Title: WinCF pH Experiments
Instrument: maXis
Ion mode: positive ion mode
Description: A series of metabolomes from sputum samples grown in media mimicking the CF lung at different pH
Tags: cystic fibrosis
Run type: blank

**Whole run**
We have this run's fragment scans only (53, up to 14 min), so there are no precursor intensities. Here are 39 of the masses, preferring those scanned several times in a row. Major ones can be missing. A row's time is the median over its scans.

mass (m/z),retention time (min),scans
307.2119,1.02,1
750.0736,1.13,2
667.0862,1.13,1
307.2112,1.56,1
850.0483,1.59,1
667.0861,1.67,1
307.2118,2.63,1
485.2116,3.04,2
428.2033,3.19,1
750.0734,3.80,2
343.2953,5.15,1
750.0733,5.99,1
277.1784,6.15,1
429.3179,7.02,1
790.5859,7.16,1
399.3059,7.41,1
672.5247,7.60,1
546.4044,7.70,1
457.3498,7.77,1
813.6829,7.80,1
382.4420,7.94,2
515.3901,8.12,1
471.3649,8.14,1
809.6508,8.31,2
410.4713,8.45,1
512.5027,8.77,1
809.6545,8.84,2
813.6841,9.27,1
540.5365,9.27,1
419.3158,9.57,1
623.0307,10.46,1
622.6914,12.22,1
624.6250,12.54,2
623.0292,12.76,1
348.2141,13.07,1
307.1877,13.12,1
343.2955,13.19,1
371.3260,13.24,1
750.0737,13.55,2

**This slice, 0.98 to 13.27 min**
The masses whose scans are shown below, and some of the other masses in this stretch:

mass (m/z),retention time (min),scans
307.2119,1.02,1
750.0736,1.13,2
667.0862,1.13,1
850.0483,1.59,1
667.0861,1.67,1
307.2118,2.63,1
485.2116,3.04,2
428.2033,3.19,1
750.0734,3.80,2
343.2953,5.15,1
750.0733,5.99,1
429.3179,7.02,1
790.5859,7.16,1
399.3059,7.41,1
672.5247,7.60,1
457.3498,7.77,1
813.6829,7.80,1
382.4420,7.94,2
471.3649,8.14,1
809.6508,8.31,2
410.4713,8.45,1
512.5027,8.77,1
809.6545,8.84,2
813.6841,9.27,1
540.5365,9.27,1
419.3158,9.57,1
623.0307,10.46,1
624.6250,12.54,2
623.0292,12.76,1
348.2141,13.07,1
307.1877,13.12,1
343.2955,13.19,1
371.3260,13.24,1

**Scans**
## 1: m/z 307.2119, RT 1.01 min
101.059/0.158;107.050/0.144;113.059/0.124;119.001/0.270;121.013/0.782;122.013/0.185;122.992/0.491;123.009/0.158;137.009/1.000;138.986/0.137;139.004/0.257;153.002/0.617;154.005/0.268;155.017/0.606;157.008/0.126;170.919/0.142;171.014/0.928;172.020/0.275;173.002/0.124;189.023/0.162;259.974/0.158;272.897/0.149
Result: Fragments with one fitting formula: 107.050 C7H7O+.

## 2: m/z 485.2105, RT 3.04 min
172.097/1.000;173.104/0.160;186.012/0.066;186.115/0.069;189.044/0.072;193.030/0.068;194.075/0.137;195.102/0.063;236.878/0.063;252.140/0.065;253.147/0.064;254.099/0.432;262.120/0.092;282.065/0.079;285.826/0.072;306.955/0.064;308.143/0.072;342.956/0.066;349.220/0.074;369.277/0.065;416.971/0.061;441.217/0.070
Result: Ranked ion formulas (unconfirmed): C26H33N2O5S+, score 0.15.

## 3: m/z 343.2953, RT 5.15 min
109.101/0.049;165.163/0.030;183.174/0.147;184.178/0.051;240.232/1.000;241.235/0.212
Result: Ion formula C19H39N2O3+; adduct and structure open. Likely class: Carboxylic acids and derivatives.
Peaks:
  m/z 109.101 C8H13+
  m/z 183.174 C12H23O+
  m/z 240.232 C15H30NO+

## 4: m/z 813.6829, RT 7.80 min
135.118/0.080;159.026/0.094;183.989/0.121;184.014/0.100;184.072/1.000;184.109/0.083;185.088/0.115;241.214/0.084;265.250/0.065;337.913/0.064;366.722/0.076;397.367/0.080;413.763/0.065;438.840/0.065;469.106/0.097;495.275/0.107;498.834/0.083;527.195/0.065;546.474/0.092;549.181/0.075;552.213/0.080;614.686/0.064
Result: Level 3: SM 42:2;O2 | C47H93N2O6P | [M+H]+. Only the total of carbons and double bonds is known.
Peaks:
  m/z 135.118 C10H15+
  m/z 184.072 C5H15NO4P+
  m/z 184.109 C6H19NO3P+
  m/z 397.367 C25H49O3+

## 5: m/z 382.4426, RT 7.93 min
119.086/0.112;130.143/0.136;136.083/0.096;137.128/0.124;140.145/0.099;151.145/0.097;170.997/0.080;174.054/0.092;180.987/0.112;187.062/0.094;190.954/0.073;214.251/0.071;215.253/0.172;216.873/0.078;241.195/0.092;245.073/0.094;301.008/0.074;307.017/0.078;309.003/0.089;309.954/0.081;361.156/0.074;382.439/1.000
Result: Best ion formula, uncertain: C26H56N+. A better scan would help confirm this.

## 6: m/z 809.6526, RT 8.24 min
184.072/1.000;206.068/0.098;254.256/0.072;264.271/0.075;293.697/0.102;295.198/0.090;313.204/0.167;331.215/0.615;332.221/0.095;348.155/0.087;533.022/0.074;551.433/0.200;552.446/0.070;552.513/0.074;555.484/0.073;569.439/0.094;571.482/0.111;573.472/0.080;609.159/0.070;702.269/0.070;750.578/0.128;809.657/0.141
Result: Tentatively the lipid SM 42:4;O2 (C47H89N2O6P, [M+H]+).
Peaks:
  m/z 184.072 C5H15NO4P+
  m/z 348.155 C15H27NO6P+
  m/z 552.513 C38H66NO+
  m/z 573.472 C32H66N2O4P+
  m/z 750.578 C44H81NO6P+ (loss of C3H9N)
  m/z 809.657 C47H90N2O6P+ precursor

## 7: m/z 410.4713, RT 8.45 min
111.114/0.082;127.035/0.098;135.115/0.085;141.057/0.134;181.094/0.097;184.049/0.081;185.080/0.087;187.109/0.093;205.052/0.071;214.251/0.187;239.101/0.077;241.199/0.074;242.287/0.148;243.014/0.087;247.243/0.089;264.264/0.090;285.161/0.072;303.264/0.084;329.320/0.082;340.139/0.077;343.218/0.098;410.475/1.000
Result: Best ion formula, uncertain: C28H60N+.

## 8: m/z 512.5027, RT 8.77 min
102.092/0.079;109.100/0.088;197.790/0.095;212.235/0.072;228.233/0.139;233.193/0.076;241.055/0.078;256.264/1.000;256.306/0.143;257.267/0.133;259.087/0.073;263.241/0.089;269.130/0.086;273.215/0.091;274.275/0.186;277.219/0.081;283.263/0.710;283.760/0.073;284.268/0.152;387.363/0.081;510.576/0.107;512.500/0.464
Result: Ion formula C32H66NO3+; adduct and structure open.
Peaks:
  m/z 102.092 C5H12NO+
  m/z 228.233 C14H30NO+
  m/z 256.264 C16H34NO+
  m/z 274.275 C16H36NO2+
  m/z 283.263 C18H35O2+
  m/z 512.500 C32H66NO3+ precursor

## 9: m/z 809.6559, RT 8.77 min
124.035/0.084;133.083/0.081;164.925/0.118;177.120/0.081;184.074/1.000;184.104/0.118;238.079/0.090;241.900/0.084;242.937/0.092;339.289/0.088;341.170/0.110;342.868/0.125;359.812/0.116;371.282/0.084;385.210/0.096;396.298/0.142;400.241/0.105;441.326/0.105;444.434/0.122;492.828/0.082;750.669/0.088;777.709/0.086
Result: Best ion formula, uncertain: C47H90N2O6P+. A better scan would help confirm this.
Peaks:
  m/z 184.074 C5H15NO4P+
  m/z 339.289 C21H39O3+

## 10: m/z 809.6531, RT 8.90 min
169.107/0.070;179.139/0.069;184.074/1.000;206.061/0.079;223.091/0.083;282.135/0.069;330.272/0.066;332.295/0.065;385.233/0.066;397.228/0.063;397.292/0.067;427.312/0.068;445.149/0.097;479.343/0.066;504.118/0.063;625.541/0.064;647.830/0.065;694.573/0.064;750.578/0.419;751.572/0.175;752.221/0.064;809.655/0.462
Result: C47H90N2O6P+; most likely C47H89N2O6P as [M+H]+. No structure assigned. Likely class: Sphingolipids.
Peaks:
  m/z 179.139 C7H19N2O3+
  m/z 184.074 C5H15NO4P+
  m/z 332.295 C22H38NO+
  m/z 750.578 C44H81NO6P+ (loss of C3H9N)
  m/z 751.572 C43H80N2O6P+ (loss of C4H10)
  m/z 809.655 C47H90N2O6P+ precursor

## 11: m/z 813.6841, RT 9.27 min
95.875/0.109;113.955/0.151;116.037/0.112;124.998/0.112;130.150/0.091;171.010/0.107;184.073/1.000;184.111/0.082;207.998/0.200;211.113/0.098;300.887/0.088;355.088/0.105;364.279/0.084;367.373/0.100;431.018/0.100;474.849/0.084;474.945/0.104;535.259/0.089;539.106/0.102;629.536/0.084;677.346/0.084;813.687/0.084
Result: Fragments are those of a sphingomyelin. Mass fits SM 42:2;O2, C47H93N2O6P, as [M+H]+.
Peaks:
  m/z 116.037 C7H4N2+•
  m/z 124.998 C4HN2O3+
  m/z 184.073 C5H15NO4P+
  m/z 211.113 C15H15O+
  m/z 629.536 C36H74N2O4P+
  m/z 813.687 C47H94N2O6P+ precursor

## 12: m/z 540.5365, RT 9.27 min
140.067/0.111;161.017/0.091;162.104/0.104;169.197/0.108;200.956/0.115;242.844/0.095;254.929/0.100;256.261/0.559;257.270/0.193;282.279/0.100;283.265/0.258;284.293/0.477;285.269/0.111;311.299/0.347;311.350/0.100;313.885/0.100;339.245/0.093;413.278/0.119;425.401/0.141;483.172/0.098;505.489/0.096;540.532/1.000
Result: Best ion formula, uncertain: C34H70NO3+.

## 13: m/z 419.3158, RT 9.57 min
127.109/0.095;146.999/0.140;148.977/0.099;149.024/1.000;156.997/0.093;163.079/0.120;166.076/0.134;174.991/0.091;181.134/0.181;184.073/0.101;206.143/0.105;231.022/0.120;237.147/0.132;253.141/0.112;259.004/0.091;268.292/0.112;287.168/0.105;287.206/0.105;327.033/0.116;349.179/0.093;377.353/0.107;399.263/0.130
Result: Best ion formula, uncertain: C26H43O4+.

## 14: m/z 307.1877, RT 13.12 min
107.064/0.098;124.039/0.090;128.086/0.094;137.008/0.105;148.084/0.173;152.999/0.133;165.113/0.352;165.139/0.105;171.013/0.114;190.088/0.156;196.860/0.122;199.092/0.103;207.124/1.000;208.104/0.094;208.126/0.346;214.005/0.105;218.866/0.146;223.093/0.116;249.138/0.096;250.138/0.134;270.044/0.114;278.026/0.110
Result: Unknown.

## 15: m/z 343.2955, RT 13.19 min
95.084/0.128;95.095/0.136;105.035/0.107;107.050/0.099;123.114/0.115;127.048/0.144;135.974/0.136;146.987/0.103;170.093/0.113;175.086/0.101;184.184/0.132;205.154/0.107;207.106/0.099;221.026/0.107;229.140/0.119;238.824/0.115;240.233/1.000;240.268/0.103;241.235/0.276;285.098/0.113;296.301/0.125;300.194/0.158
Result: Best ion formula, uncertain: C19H39N2O3+.

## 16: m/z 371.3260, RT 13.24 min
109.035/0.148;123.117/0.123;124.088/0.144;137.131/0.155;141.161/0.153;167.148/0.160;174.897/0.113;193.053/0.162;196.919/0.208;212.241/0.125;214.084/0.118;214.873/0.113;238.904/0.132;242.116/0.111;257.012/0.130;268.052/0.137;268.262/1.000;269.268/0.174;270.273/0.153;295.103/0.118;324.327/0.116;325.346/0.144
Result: Best ion formula, uncertain: C21H43N2O3+. A better scan would help confirm this. Much of the strong signal is not assigned to this ion.

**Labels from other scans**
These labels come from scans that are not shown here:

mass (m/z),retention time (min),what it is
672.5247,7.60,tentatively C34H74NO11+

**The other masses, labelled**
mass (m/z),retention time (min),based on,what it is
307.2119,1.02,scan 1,unknown
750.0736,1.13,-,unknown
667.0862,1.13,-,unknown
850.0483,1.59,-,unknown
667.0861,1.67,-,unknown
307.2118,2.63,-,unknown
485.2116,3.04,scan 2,unknown
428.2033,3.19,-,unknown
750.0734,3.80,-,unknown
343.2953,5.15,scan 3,C19H39N2O3+
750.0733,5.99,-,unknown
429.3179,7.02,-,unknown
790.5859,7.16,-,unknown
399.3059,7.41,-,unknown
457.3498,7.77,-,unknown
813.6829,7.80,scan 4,"SM 42:2;O2, C47H93N2O6P [M+H]+"
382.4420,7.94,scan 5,tentatively C26H56N+
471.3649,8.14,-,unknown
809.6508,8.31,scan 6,"tentatively SM 42:4;O2, C47H89N2O6P [M+H]+"
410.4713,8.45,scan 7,tentatively C28H60N+
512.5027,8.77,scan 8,C32H66NO3+
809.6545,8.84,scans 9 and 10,probably C47H89N2O6P [M+H]+
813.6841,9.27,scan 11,"SM 42:2;O2, C47H93N2O6P [M+H]+"
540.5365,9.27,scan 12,tentatively C34H70NO3+
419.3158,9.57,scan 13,tentatively C26H43O4+
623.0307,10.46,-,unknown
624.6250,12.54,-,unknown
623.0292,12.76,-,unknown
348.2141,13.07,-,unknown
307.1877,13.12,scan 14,unknown
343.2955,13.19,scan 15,tentatively C19H39N2O3+
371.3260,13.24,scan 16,tentatively C21H43N2O3+ (the spectrum may be mixed)